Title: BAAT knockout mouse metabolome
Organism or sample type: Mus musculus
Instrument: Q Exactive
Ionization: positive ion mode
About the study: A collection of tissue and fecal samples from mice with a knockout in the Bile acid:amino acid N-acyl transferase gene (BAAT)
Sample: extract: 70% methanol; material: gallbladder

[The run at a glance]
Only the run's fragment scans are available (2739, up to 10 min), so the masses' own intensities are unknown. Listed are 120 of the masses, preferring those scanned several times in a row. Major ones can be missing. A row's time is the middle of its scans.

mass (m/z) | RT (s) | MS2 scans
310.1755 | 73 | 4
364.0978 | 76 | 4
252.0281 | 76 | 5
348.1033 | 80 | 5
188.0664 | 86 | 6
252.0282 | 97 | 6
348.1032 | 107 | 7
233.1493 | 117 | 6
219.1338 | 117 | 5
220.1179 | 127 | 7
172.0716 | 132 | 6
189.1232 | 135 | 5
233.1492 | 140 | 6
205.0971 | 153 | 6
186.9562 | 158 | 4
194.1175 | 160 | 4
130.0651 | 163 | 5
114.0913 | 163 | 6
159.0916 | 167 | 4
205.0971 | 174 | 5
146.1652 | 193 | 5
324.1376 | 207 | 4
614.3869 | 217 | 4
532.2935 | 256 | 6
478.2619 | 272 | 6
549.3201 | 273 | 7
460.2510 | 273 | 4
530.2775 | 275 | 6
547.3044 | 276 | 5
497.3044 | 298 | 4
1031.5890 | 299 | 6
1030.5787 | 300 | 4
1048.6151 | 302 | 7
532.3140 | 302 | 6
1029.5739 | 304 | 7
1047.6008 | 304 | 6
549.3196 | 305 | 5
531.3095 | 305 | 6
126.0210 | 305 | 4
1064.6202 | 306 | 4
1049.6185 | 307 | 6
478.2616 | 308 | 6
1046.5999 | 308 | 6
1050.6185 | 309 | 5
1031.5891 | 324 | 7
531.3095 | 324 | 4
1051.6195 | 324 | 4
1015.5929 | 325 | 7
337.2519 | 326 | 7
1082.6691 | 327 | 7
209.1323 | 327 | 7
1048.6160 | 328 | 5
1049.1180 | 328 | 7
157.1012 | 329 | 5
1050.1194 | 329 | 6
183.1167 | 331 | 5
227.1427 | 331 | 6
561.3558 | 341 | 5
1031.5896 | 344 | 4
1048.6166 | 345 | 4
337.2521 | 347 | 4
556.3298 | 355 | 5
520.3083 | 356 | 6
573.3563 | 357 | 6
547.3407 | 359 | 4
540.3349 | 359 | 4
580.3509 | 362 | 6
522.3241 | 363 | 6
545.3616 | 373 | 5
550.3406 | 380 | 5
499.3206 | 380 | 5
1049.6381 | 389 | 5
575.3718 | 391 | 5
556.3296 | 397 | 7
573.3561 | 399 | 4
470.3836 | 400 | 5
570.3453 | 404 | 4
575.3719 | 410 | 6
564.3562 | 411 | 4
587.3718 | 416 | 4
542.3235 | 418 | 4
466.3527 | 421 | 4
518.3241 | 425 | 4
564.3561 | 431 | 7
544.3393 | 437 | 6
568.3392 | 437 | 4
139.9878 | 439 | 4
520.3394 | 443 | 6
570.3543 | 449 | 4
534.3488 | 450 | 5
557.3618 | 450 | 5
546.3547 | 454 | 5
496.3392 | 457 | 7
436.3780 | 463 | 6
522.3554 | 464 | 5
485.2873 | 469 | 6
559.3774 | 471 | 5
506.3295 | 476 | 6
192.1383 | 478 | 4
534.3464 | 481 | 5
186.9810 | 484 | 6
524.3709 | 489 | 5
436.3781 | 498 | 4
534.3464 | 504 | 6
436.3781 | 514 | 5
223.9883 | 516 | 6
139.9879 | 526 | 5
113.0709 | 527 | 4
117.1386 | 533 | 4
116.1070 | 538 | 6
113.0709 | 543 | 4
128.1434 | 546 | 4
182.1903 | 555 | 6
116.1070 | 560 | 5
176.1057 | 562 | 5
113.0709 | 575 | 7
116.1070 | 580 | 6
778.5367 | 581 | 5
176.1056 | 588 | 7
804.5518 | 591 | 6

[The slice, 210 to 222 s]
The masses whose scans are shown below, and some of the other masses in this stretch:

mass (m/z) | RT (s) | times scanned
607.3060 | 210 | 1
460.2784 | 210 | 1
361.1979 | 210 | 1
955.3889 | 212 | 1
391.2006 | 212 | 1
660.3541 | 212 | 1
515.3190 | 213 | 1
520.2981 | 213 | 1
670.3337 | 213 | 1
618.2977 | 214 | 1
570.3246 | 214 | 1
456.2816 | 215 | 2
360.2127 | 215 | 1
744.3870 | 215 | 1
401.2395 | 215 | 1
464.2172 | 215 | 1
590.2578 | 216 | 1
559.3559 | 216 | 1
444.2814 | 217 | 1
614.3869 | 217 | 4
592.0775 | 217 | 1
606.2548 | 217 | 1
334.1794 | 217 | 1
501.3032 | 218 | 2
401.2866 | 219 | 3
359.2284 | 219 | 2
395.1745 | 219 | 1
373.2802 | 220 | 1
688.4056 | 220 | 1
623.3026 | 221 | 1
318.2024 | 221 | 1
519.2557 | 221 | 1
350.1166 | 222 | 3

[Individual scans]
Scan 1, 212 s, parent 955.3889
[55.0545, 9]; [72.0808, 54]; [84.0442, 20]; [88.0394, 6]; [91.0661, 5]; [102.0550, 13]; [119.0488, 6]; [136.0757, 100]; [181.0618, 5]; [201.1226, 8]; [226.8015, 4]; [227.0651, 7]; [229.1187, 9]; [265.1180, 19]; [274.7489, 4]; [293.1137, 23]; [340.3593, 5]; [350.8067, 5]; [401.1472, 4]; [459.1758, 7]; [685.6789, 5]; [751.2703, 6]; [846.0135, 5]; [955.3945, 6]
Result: Small ions: 136.0757 C8H10NO+, 102.0550 C4H8NO2+, 84.0442 C4H6NO+, 72.0808 C4H10N+, 55.0545 C4H7+. Possible markers: 136.0757 (tyrosine immonium), 84.0442 (glutamate or glutamine fragment).

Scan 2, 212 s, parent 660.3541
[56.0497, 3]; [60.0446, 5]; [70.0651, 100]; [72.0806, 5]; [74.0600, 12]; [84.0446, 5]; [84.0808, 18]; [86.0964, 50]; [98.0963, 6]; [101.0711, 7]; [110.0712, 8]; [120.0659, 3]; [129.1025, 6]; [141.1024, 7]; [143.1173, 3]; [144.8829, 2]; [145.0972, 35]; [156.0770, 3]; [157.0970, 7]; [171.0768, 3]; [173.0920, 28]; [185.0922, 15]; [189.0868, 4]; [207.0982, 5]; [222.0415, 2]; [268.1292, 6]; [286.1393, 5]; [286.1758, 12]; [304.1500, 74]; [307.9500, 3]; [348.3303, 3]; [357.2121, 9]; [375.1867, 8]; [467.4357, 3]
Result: Assigned product ions: 304.1500 C12H22N3O6+, 86.0964 C5H12N+, 70.0651 C4H8N+. Tentative composition C28H50N7O11+.

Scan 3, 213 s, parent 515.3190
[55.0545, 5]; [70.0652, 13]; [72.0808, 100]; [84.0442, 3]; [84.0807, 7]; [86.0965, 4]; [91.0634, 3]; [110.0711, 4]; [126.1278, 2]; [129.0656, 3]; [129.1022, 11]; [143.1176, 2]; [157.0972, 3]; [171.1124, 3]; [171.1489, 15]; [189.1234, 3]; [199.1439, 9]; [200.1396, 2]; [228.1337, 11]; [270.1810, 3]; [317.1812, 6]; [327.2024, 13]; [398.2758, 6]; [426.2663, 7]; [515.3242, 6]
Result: Fragments: 327.2024 C15H27N4O4+, 171.1489 C9H19N2O+, 72.0808 C4H10N+, 70.0652 C4H8N+. C23H43N6O7+; most likely C23H42N6O7 as [M+H]+. No structure assigned. Likely class: Carboxylic acids and derivatives.
Structure candidates for C23H42N6O7 [M+H]+, most likely first:
- CC(NC(=O)C(NC(=O)C(C)NC(=O)CNC(=O)C(NC(=O)C(N)C(C)C)C(C)C)C(C)C)C(=O)O (in silico), p=13%
- none of these, p=87%

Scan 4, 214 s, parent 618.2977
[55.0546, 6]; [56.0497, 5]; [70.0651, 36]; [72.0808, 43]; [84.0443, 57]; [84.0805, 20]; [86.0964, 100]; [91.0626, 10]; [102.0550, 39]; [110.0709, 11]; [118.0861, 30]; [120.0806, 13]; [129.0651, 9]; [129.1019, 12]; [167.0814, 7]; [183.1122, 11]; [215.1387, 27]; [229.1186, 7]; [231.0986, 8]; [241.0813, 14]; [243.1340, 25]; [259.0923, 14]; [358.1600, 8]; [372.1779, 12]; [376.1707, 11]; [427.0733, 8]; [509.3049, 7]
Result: Fragments: 86.0964 C5H12N+, 84.0443 C4H6NO+. Tentative composition C26H44N5O12+.
Structure candidates for C26H43N5O12 [M+H]+, most likely first:
- CCC(C)C(NC(=O)C(N)CCC(=O)O)C(=O)NC(CCC(=O)O)C(=O)NC(C(=O)NC(CCC(=O)O)C(=O)O)C(C)C (in silico), p=10%
- none of these, p=90%

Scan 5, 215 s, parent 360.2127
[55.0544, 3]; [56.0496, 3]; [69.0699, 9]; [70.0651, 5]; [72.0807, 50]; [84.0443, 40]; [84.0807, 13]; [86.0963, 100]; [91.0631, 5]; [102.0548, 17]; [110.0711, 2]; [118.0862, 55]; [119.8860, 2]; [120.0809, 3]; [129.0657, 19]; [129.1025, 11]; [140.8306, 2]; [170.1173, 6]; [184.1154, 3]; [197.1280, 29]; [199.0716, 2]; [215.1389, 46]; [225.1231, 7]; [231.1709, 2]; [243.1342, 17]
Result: Fragment formulas: 118.0862 C5H12NO2+, 86.0963 C5H12N+, 72.0807 C4H10N+. Tentatively Glu-Ile-Val, CCC(C)C(NC(=O)C(N)CCC(=O)O)C(=O)NC(C(=O)O)C(C)C or a related isomer (C16H29N3O6, [M+H]+). Likely class: Polypeptides.
Structure candidates for C16H29N3O6 [M+H]+, most likely first:
- Glu-Ile-Val, CCC(C)C(NC(=O)C(N)CCC(=O)O)C(=O)NC(C(=O)O)C(C)C, p=34%
- Glu-Leu-Val, CC(C)CC(NC(=O)C(N)CCC(=O)O)C(=O)NC(C(=O)O)C(C)C, p=9%
- none of these, p=57%

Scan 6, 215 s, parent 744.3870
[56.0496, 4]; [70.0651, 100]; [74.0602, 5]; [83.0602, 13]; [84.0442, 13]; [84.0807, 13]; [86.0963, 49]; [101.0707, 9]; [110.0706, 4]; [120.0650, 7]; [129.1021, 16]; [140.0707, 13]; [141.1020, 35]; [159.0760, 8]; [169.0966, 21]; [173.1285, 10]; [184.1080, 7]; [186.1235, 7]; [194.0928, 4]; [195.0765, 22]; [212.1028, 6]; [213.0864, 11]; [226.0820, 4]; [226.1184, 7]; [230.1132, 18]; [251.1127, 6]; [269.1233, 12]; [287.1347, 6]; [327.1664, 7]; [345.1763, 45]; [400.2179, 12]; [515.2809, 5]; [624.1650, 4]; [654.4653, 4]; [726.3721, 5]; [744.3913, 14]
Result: Small ions: 141.1020 C7H13N2O+, 129.1021 C6H13N2O+, 86.0963 C5H12N+, 84.0807 C5H10N+, 70.0651 C4H8N+. Possible markers: 86.0963 (leucine or isoleucine immonium), 70.0651 (proline immonium). Tentative formulas, best first: C30H58N5O16+ 0.09.

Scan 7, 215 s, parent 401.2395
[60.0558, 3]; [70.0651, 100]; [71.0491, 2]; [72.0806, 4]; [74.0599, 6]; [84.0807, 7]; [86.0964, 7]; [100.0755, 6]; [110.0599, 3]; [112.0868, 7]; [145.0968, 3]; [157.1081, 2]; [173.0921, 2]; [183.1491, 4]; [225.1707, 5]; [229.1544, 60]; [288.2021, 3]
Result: Assigned ions: 229.1544 C11H21N2O3+, 112.0868 C5H10N3+, 86.0964 C5H12N+, 84.0807 C5H10N+, 74.0599 C3H8NO+, 70.0651 C4H8N+. C18H33N4O6+; most likely C18H32N4O6 as [M+H]+. No structure assigned.

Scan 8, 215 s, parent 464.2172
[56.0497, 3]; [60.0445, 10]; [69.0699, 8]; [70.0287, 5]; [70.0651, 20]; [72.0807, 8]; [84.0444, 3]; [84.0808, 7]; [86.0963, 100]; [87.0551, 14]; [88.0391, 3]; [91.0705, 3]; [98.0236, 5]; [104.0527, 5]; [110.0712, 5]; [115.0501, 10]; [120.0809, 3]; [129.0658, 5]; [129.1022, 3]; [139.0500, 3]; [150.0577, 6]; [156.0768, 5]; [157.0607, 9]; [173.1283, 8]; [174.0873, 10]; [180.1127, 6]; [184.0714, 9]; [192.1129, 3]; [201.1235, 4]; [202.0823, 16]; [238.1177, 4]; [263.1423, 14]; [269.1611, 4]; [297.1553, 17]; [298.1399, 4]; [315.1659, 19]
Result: Assigned product ions: 86.0963 C5H12N+, 70.0651 C4H8N+. C18H34N5O7S+; most likely C18H33N5O7S as [M+H]+. No structure assigned. Likely class: Polypeptides.
Structure candidates for C18H33N5O7S [M+H]+, most likely first:
- CCC(C)C(NC(=O)C(CO)NC(=O)C(N)CC(N)=O)C(=O)NC(CCSC)C(=O)O (in silico), p=10%
- CSCCC(NC(=O)C(CC(C)C)NC(=O)C(CO)NC(=O)C(N)CC(N)=O)C(=O)O (in silico), p=6%
- none of these, p=84%

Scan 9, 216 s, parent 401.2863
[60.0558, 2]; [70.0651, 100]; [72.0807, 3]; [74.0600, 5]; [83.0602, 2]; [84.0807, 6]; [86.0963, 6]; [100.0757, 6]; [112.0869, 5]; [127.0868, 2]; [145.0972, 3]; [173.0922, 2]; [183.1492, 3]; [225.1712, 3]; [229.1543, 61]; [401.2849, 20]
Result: Assigned product ions: 229.1543 C11H21N2O3+, 70.0651 C4H8N+. C18H37N6O4+; most likely C18H36N6O4 as [M+H]+. No structure assigned. Likely class: Polypeptides.
Structure candidates for C18H36N6O4 [M+H]+, most likely first:
- Arg-Ile-Ile, CCC(C)C(NC(=O)C(NC(=O)C(N)CCCN=C(N)N)C(C)CC)C(=O)O, p=8%
- Arg-Leu-Ile, CCC(C)C(NC(=O)C(CC(C)C)NC(=O)C(N)CCCN=C(N)N)C(=O)O, p=3%
- none of these, p=89%

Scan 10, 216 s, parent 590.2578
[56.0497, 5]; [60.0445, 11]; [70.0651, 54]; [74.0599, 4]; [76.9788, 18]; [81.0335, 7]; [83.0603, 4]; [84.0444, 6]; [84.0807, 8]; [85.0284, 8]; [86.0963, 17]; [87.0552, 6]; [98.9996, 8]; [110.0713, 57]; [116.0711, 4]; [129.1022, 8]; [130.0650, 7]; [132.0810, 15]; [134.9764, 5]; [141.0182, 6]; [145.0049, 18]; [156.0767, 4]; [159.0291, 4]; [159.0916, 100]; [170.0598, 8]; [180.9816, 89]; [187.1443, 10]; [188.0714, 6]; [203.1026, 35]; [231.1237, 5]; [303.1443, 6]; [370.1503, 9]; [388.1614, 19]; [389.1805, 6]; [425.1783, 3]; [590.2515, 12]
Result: C26H36N7O9+; most likely C26H35N7O9 as [M+H]+. No structure assigned. Likely class: Polypeptides. This scan alone may not settle the call.

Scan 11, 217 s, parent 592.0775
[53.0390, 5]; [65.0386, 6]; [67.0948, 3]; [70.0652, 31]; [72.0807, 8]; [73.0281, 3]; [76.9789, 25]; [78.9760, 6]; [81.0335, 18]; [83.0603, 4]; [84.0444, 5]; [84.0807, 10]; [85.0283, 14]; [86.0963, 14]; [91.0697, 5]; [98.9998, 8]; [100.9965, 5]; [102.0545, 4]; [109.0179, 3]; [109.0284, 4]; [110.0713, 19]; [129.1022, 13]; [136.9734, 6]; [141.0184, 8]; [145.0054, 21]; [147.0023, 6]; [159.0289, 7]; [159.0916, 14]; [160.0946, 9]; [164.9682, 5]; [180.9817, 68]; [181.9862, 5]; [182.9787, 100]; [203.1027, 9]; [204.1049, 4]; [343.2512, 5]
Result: Small ions: 159.0916 C10H11N2+, 110.0713 C5H8N3+, 85.0283 C4H5O2+, 81.0335 C5H5O+, 70.0652 C4H8N+. Possible markers: 110.0713 (histidine immonium), 70.0652 (proline immonium).

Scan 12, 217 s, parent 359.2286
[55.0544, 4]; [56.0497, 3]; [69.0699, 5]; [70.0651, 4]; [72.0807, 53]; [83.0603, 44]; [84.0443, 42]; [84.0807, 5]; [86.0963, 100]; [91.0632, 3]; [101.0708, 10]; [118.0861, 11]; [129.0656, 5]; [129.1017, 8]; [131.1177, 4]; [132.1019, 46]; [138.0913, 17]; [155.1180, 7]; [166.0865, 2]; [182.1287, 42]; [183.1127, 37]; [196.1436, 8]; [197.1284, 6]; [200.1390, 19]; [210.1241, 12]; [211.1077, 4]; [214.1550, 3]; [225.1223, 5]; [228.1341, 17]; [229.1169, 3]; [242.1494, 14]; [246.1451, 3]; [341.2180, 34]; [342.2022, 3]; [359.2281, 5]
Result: Mass differences fit H2O to 341.2180. Peaks explained: 132.1019 C6H14NO2+, 86.0963 C5H12N+, 83.0603 C4H7N2+, 72.0807 C4H10N+. Tentatively Gln-Val-Leu, CC(C)CC(NC(=O)C(NC(=O)C(N)CCC(N)=O)C(C)C)C(=O)O or a related isomer (C16H30N4O5, [M+H]+).
Structure candidates for C16H30N4O5 [M+H]+, most likely first:
- Gln-Val-Leu, CC(C)CC(NC(=O)C(NC(=O)C(N)CCC(N)=O)C(C)C)C(=O)O, p=26%
- Gln-Val-Ile, CCC(C)C(NC(=O)C(NC(=O)C(N)CCC(N)=O)C(C)C)C(=O)O, p=7%
- none of these, p=67%

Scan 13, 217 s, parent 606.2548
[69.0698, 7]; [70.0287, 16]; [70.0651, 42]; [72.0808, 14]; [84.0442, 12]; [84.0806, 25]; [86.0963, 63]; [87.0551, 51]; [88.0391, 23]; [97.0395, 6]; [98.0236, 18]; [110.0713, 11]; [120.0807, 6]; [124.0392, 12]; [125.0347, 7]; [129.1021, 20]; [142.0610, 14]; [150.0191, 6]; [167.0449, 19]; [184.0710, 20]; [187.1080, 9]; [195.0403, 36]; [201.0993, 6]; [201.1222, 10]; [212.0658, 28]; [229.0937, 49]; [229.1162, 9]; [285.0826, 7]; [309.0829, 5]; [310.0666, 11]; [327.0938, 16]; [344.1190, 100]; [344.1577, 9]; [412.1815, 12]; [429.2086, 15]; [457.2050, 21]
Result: Small ions: 88.0391 C3H6NO2+, 87.0551 C3H7N2O+, 86.0963 C5H12N+, 84.0806 C5H10N+, 70.0651 C4H8N+. Possible markers: 84.0806 (lysine or pipecolate immonium), 70.0651 (proline immonium).

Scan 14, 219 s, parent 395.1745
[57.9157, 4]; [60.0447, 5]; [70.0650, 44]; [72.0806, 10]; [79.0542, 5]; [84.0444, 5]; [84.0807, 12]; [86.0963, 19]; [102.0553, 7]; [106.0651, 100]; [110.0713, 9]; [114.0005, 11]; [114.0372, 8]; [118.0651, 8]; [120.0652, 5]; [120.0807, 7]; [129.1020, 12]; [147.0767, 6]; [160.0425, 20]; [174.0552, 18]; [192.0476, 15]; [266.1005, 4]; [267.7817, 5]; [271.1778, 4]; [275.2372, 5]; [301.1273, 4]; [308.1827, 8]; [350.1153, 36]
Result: Fragment formulas: 106.0651 C7H8N+, 70.0650 C4H8N+. Tentative composition C18H27N4O4S+.
Structure candidates for C18H26N4O4S [M+H]+, most likely first:
- CCNC(=O)C(NC(=O)C(N)c1ccccc1)C1NC(C(=O)O)C(C)(C)S1 (in silico), p=13%
- none of these, p=87%

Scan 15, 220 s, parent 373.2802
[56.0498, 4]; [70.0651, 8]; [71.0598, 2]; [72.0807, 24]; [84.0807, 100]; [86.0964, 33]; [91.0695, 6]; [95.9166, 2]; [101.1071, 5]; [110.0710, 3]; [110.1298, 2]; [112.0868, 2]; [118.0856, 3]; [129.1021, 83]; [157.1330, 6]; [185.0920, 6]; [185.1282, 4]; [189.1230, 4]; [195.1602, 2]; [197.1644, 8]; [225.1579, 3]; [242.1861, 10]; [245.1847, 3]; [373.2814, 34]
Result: Fragments: 129.1021 C6H13N2O+, 84.0807 C5H10N+. Tentatively Leu-Lys-Leu, CC(C)CC(N)C(=O)NC(CCCCN)C(=O)NC(CC(C)C)C(=O)O or a related isomer (C18H36N4O4, [M+H]+). Likely class: Polypeptides.

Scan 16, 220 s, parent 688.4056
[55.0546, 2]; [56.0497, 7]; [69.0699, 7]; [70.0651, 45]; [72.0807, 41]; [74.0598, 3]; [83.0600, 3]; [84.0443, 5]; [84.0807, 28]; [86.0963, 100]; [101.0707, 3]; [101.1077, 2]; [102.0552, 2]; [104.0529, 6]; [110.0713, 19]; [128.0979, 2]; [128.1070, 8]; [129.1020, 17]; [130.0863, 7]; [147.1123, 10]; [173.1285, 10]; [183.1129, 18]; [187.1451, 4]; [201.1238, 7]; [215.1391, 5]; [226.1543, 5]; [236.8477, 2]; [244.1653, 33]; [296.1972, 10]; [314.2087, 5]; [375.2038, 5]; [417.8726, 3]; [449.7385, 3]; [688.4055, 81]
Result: Tentative composition C31H58N7O8S+.
Structure candidates for C31H57N7O8S [M+H]+, most likely first:
- CCC(C)C(NC(=O)C(NC(=O)C(N)C(C)C)C(C)O)C(=O)NC(CCSC)C(=O)N1CCCC1C(=O)NC(CCCCN)C(=O)O, p=21%
- none of these, p=79%

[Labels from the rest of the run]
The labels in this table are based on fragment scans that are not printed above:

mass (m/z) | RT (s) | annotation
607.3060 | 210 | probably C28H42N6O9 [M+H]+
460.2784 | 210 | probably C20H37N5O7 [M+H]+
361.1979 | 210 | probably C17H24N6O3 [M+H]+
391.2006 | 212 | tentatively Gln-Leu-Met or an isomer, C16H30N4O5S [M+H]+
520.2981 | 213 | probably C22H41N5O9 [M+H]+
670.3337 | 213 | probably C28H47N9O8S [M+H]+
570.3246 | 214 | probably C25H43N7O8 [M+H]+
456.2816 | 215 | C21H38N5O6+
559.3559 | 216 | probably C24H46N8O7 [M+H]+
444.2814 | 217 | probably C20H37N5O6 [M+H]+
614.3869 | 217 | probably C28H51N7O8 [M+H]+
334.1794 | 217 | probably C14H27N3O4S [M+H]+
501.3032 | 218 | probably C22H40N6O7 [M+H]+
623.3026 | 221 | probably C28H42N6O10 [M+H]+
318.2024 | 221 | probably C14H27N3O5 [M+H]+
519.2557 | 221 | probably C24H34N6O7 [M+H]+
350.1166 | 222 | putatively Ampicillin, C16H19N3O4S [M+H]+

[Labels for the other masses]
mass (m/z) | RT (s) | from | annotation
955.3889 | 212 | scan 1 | no label
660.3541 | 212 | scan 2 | tentatively C28H50N7O11+
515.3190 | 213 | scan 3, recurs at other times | probably C23H42N6O7 [M+H]+ (perhaps background, or a peak's tail)
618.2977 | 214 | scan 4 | tentatively C26H44N5O12+
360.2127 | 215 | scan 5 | tentatively Glu-Ile-Val or an isomer, C16H29N3O6 [M+H]+
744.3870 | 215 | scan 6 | no label
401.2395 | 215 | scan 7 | probably C18H32N4O6 [M+H]+
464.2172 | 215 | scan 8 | probably C18H33N5O7S [M+H]+
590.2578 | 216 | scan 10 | probably C26H35N7O9 [M+H]+
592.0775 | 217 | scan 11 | no label
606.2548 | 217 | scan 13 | no label
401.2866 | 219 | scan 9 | probably C18H36N6O4 [M+H]+
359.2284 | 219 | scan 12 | tentatively Gln-Val-Leu or an isomer, C16H30N4O5 [M+H]+
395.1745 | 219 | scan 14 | tentatively C18H27N4O4S+
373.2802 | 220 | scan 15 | tentatively Leu-Lys-Leu or an isomer, C18H36N4O4 [M+H]+
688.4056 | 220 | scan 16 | tentatively C31H58N7O8S+